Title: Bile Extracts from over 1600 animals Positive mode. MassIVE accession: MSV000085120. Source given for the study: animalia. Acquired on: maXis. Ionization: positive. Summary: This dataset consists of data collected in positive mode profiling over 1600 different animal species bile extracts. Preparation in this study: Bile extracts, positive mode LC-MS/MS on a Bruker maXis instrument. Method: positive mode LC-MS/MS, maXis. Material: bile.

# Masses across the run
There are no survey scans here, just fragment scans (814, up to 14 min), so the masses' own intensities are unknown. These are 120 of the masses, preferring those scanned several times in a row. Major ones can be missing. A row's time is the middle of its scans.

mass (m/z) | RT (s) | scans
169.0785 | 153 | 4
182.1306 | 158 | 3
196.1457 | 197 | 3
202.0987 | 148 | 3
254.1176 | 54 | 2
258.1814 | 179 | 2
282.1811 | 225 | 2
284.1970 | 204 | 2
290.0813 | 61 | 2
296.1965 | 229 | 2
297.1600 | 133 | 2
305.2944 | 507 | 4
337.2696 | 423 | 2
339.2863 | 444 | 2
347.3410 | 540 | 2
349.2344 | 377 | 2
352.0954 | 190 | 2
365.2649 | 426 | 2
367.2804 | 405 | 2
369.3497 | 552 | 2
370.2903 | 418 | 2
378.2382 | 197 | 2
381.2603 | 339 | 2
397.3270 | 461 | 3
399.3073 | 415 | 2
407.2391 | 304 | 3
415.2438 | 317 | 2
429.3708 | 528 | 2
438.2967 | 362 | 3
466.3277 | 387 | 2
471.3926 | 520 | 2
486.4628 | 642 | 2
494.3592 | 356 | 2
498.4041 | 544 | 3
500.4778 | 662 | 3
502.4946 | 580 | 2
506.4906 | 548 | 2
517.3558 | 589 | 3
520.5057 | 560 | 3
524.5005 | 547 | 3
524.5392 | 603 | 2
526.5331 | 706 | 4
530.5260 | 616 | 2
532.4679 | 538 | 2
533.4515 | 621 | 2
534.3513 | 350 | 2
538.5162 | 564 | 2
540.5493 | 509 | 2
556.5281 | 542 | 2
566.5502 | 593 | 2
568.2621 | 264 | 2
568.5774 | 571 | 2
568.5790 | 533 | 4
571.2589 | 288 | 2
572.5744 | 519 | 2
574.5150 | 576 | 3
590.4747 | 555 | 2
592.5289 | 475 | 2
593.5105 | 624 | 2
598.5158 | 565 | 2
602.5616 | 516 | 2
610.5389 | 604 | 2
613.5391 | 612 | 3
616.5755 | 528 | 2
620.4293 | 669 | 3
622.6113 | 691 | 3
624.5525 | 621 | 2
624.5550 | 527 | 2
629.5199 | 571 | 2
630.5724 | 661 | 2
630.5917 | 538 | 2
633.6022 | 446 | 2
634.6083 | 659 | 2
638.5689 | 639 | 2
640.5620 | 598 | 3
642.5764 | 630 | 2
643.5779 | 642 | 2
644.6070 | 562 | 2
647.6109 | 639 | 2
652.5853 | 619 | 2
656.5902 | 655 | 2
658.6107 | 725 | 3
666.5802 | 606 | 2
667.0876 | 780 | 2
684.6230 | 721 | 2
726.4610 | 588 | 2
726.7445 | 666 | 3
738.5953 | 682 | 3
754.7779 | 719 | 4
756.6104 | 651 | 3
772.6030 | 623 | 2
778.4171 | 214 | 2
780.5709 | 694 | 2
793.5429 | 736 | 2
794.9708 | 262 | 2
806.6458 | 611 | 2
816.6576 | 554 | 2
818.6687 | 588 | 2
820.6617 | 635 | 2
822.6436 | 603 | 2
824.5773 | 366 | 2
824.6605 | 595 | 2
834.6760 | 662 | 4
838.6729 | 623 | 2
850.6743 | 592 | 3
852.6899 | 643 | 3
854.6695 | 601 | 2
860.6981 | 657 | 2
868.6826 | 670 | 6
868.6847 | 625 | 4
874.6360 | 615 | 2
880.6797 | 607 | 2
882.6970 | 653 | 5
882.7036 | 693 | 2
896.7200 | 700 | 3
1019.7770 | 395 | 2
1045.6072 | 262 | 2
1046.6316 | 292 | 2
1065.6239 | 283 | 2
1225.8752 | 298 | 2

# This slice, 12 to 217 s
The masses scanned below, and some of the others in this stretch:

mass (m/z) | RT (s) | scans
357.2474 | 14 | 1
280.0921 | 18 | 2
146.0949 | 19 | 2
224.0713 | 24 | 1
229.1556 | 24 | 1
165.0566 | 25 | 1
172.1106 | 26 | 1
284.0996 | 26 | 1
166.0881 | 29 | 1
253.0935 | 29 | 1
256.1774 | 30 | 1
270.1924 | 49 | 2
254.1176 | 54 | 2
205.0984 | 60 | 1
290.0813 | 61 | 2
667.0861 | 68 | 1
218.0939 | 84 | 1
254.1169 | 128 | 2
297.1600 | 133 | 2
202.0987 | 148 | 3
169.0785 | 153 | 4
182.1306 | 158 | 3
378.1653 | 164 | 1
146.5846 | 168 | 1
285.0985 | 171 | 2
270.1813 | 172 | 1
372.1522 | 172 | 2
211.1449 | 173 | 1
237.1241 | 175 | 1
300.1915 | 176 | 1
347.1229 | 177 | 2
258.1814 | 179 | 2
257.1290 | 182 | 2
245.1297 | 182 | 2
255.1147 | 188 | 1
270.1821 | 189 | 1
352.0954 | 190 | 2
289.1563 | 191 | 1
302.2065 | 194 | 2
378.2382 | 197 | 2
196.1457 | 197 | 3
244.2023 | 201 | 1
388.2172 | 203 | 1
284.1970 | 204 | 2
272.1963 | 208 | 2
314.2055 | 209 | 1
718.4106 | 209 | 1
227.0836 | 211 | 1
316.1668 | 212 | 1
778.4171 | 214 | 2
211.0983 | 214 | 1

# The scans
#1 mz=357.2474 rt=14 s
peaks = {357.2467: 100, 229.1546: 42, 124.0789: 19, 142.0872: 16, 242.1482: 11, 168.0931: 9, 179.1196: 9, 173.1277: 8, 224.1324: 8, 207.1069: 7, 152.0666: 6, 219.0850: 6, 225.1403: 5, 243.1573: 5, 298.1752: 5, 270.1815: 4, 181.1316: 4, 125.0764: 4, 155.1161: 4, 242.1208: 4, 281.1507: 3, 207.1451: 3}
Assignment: Mass differences fit C3H9N to 298.1752.

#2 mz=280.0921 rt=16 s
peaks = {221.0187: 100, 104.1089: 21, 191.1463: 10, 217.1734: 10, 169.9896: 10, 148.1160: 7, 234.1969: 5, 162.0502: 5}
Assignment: Mass differences fit C3H9N to 221.0187. Fragments: 221.0187 C5H11NaO6P+, 104.1089 C5H14NO+. Tentatively Glycero-3-phosphocholine, C[N+](C)(C)CCOP(=O)([O-])OCC(O)CO (C8H20NO6P, [M+Na]+). Confidence 0.58.
Structure candidates for C8H20NO6P [M+Na]+, most likely first:
- Glycero-3-phosphocholine, C[N+](C)(C)CCOP(=O)([O-])OCC(O)CO (0.58)
- other (0.42)

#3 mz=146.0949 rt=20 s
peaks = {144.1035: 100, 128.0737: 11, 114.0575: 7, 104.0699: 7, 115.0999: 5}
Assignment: No confident match or formula.

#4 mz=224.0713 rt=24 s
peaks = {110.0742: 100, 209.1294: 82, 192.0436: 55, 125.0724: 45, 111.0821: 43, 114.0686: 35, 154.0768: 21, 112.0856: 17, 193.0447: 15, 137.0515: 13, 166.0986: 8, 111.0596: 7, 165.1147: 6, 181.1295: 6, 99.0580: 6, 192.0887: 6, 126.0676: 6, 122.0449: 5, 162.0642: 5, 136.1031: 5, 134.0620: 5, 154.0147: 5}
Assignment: By mass alone: 111.0821 C7H11O+.

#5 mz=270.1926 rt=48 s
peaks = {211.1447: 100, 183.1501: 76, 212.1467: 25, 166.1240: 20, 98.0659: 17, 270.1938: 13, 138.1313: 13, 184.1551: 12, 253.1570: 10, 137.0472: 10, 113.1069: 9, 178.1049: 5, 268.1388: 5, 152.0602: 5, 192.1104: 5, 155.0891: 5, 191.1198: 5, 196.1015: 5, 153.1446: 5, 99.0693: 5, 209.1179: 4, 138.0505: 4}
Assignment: Fragments: 211.1447 C11H19N2O2+, 183.1501 C10H19N2O+, 166.1240 C10H16NO+, 113.1069 C6H13N2+. [M+H]+ of C12H23N5O2; a weak lead is cyclo(L-Leu-Arg), CC(C)CC1NC(=O)C(CCCNC(=N)N)NC1=O or something close to it. Confidence 0.50. Likely class: Carboxylic acids and derivatives.
Structure candidates for C12H23N5O2 [M+H]+, most likely first:
- cyclo(L-Leu-Arg), CC(C)CC1NC(=O)C(CCCNC(=N)N)NC1=O (0.45)
- CCC(C)C1NC(=O)C(CCCNC(=N)N)NC1=O (in silico) (0.08)
- other (0.47)

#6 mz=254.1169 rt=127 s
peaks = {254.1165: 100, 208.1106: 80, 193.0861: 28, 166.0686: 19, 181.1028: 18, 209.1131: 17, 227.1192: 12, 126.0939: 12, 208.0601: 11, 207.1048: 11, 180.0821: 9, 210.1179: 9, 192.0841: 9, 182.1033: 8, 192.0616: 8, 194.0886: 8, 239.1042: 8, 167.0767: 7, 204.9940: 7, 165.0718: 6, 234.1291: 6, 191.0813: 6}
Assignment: Mass differences fit CH2O2 to 208.1106. Peaks explained: 208.1106 C15H14N+, 181.1028 C14H13+, 180.0821 C13H10N+. Best ion formula, uncertain: C16H16NO2+.

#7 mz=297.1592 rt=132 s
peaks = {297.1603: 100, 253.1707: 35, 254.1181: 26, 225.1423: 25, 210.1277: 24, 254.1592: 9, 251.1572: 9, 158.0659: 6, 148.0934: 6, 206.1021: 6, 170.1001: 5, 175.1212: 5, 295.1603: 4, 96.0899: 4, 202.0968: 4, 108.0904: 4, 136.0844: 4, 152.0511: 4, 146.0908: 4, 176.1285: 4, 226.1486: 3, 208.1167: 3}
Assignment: Mass differences fit CO2 to 253.1707, CH2O2 to 251.1572. Fragments: 254.1181 C16H16NO2+, 253.1707 C17H21N2+, 251.1572 C17H19N2+, 210.1277 C15H16N+. Likely formula C18H20N2O2 ([M+H]+, ion C18H21N2O2+). Confidence 0.77.
Structure candidates for C18H20N2O2 [M+H]+, most likely first:
- Cc1ccc(-c2c3c(nc(C)c2C(=O)O)CCN(C)C3)cc1 (0.34)
- other (0.66)

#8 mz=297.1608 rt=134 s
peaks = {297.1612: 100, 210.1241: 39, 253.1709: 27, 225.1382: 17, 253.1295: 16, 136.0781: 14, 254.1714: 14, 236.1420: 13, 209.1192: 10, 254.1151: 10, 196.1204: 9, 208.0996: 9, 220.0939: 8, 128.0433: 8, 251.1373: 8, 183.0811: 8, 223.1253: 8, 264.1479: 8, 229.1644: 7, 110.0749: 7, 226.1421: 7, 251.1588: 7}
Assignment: Mass differences fit CO2 to 253.1709, CH2O2 to 251.1588. Best ion formula, uncertain: C18H21N2O2+. This scan alone may not settle the call.

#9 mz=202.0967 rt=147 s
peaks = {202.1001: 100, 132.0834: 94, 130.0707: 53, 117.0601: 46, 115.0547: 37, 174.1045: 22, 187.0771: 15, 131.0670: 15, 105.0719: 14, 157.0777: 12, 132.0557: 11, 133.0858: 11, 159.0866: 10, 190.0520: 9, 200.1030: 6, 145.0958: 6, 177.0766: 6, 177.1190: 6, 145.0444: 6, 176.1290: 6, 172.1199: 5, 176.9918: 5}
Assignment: Composition C11H12N3O+; not identified further. This scan alone may not settle the call. Much of the strong signal is not assigned to this ion.

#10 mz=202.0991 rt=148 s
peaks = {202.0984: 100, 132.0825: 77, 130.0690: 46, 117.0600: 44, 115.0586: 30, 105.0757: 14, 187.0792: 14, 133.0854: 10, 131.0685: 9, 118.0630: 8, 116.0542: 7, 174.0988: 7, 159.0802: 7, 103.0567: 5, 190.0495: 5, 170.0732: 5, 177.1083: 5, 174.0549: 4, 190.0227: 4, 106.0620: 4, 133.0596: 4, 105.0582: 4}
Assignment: Best ion formula, uncertain: C11H12N3O+. This scan alone may not settle the call.

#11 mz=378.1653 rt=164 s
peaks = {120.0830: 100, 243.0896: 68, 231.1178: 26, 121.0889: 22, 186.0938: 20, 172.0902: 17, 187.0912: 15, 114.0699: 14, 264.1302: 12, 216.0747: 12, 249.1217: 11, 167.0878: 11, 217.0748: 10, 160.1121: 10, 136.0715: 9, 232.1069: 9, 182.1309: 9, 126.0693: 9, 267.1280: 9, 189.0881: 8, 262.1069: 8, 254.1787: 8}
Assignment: Mass differences fit C5H7NO3 to 249.1217. Best ion formula, uncertain: C14H30NNaO7P+. Another ion of the same compound would help confirm this.

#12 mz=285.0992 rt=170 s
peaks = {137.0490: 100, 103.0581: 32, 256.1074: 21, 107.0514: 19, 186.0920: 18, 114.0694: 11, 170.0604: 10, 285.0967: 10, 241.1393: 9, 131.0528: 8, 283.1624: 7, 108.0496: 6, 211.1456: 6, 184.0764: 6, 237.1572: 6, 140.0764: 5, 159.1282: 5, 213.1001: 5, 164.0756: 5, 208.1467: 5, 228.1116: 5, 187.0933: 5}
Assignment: Likely formula C14H12N4O3 ([M+H]+, ion C14H13N4O3+). This scan alone may not settle the call. Confidence 0.86.

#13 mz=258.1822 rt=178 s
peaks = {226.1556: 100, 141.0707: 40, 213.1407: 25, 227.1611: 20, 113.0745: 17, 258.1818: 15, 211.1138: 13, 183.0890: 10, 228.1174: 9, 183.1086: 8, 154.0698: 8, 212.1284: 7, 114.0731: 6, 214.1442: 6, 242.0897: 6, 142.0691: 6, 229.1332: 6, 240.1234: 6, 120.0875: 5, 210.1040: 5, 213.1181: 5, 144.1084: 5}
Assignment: Mass differences fit CH4O to 226.1556.

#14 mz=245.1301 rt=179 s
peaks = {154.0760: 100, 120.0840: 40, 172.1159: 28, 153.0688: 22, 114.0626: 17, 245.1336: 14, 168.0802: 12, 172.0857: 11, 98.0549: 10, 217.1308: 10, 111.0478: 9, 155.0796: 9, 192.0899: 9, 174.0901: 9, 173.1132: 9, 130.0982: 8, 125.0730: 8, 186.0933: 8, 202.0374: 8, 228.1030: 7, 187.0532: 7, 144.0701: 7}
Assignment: Fragments: 186.0933 C12H12NO+, 174.0901 C11H12NO+, 168.0802 C12H10N+, 153.0688 C12H9+. Best ion formula, uncertain: C14H17N2O2+. Much of the strong signal is not assigned to this ion.

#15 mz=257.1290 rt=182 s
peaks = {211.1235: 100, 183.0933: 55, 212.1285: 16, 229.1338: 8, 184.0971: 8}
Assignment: Mass differences fit CH2O2 to 211.1235. Formula candidates: C14H22ClO2+, score 0.14.

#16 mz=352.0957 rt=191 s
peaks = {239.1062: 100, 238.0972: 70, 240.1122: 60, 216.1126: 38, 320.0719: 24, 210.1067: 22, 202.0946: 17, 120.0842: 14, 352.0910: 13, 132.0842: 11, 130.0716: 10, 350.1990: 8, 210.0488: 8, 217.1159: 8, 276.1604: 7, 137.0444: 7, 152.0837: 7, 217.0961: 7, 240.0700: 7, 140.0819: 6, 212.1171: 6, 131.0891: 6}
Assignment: Mass differences fit CH4O to 320.0719. Formula candidates: C15H18N3O5S+, score 0.67. If right, neutral C15H17N3O5S, [M+H]+.

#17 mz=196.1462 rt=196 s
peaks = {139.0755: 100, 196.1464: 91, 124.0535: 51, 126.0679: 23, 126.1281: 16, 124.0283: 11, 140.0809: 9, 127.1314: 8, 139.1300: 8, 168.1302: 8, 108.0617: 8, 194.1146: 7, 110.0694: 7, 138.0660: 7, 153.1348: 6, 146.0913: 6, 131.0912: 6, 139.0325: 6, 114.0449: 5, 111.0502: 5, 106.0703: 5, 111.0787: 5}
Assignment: By mass alone: 126.1281 C8H16N+. Formula candidates: C8H23NO2P+, score 0.08.

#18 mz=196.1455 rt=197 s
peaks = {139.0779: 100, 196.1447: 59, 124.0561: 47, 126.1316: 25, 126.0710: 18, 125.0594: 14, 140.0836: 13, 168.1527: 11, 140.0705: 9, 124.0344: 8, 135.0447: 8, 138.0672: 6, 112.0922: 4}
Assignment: Mass differences fit CO to 168.1527. Composition C10H18N3O+; not identified further. This scan alone may not settle the call. Much of the strong signal is not assigned to this ion.

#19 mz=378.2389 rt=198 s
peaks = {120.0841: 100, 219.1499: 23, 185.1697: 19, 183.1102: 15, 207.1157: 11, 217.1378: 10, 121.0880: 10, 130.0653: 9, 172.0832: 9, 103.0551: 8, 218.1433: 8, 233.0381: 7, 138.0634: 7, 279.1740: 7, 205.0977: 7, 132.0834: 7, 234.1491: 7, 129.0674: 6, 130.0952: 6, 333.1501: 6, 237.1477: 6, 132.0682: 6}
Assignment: Likely formula C20H31N3O4 ([M+H]+, ion C20H32N3O4+). Much of the strong signal is not assigned to this ion.

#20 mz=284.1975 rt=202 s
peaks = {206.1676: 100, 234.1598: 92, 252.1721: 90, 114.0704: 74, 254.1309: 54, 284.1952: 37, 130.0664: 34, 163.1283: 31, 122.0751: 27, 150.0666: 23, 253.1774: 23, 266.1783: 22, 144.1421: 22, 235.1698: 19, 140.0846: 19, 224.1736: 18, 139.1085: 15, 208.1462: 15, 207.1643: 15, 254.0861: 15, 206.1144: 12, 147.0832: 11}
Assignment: Mass differences fit CH4O to 252.1721. Best ion formula, uncertain: C14H26N3O3+. This scan alone may not settle the call.

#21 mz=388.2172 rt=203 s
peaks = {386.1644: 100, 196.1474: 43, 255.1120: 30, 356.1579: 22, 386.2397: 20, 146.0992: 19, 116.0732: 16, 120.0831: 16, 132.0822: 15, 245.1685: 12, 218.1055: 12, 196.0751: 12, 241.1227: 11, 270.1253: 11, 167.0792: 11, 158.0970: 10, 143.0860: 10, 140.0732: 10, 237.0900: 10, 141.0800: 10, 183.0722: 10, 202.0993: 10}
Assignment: By mass alone: 158.0970 C11H12N+, 143.0860 C11H11+.

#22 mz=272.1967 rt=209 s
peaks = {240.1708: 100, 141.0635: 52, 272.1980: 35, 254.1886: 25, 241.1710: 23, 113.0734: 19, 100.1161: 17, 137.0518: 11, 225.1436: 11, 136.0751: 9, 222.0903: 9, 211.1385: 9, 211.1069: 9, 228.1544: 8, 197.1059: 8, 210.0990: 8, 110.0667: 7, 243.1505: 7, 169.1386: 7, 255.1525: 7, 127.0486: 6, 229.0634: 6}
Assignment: Mass differences fit H2O to 254.1886, CH4O to 240.1708.

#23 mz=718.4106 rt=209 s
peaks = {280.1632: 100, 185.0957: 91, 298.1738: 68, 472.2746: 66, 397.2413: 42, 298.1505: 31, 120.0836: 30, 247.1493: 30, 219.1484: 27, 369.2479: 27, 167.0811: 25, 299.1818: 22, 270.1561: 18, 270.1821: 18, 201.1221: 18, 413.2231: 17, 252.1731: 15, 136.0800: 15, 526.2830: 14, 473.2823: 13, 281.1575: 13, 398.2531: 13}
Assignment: Likely formula C35H55N7O9 ([M+H]+, ion C35H56N7O9+). Confidence 0.89. Likely class: Polypeptides.
Structure candidates for C35H55N7O9 [M+H]+, most likely first:
- CC(C)CC(NC(=O)C(CO)NC(=O)C1CCCN1C(=O)C(Cc1ccccc1)NC(=O)C(N)C(C)C)C(=O)NC(C(=O)NCC(=O)O)C(C)C (in silico) (0.14)
- other (0.86)

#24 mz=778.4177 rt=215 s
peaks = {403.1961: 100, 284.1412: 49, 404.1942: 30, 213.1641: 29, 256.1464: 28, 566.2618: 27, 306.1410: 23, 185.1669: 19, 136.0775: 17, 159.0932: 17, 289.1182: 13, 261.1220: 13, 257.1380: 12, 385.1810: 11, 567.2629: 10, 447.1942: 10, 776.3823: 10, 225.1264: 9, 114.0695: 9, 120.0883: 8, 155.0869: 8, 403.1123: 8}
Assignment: [M+H]+ of C40H55N7O9; a weak lead is CCC(C)C(N)C(=O)NC(C(=O)NC(Cc1ccc(O)cc1)C(=O)N1CCCC1C(=O)NC(Cc1c[nH]c2ccccc12)C(=O)NC(C(=O)O)C(C)O)C(C)C or something close to it. Confidence 0.52. Likely class: Polypeptides.
Structure candidates for C40H55N7O9 [M+H]+, most likely first:
- CCC(C)C(N)C(=O)NC(C(=O)NC(Cc1ccc(O)cc1)C(=O)N1CCCC1C(=O)NC(Cc1c[nH]c2ccccc12)C(=O)NC(C(=O)O)C(C)O)C(C)C (0.23)
- other (0.77)

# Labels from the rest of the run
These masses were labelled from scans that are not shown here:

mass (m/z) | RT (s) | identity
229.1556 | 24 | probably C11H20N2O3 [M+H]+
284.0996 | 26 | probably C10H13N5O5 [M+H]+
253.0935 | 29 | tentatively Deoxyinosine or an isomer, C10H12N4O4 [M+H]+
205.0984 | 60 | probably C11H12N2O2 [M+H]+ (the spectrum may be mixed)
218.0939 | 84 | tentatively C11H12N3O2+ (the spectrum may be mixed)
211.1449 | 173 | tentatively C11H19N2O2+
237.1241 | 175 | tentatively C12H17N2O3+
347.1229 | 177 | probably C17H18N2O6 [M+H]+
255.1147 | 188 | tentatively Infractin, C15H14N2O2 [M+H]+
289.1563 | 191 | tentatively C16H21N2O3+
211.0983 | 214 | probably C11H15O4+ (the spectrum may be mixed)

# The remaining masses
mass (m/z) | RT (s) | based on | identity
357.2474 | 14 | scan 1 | not assigned
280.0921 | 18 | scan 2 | tentatively Glycero-3-phosphocholine, C8H20NO6P [M+Na]+
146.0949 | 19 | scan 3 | not assigned
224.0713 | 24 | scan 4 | not assigned
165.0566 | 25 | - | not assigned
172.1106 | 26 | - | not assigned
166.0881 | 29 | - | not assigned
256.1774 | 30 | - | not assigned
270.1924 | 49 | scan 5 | tentatively cyclo(L-Leu-Arg) or an isomer, C12H23N5O2 [M+H]+
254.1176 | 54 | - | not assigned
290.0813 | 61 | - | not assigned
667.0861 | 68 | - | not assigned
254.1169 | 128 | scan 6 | tentatively C16H16NO2+
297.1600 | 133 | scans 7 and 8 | probably C18H20N2O2 [M+H]+
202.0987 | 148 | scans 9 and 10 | probably C11H12N3O+ (the spectrum may be mixed)
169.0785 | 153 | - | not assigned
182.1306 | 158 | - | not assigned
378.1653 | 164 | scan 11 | tentatively C14H30NNaO7P+
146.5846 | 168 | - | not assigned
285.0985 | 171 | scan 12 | probably C14H12N4O3 [M+H]+
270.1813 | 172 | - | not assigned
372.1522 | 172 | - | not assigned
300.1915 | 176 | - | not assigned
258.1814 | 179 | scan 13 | not assigned
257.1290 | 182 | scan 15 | not assigned
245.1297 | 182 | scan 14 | tentatively C14H17N2O2+ (the spectrum may be mixed)
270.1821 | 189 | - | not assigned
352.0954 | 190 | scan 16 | not assigned
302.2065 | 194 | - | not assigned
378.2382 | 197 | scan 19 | probably C20H31N3O4 [M+H]+ (the spectrum may be mixed)
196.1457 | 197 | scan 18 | probably C10H18N3O+ (the spectrum may be mixed)
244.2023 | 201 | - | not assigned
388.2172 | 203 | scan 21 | not assigned
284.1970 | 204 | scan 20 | tentatively C14H26N3O3+
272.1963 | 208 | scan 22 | not assigned
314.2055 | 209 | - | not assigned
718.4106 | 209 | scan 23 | probably C35H55N7O9 [M+H]+
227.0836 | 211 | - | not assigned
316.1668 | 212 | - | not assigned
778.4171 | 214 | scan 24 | tentatively CCC(C)C(N)C(=O)NC(C(=O)NC(Cc1ccc(O)cc1)C(=O)N1CCCC1C(=O)NC(Cc1c[nH]c2ccccc12)C(=O)NC(C(=O)O)C(C)O)C(C)C or an isomer, C40H55N7O9 [M+H]+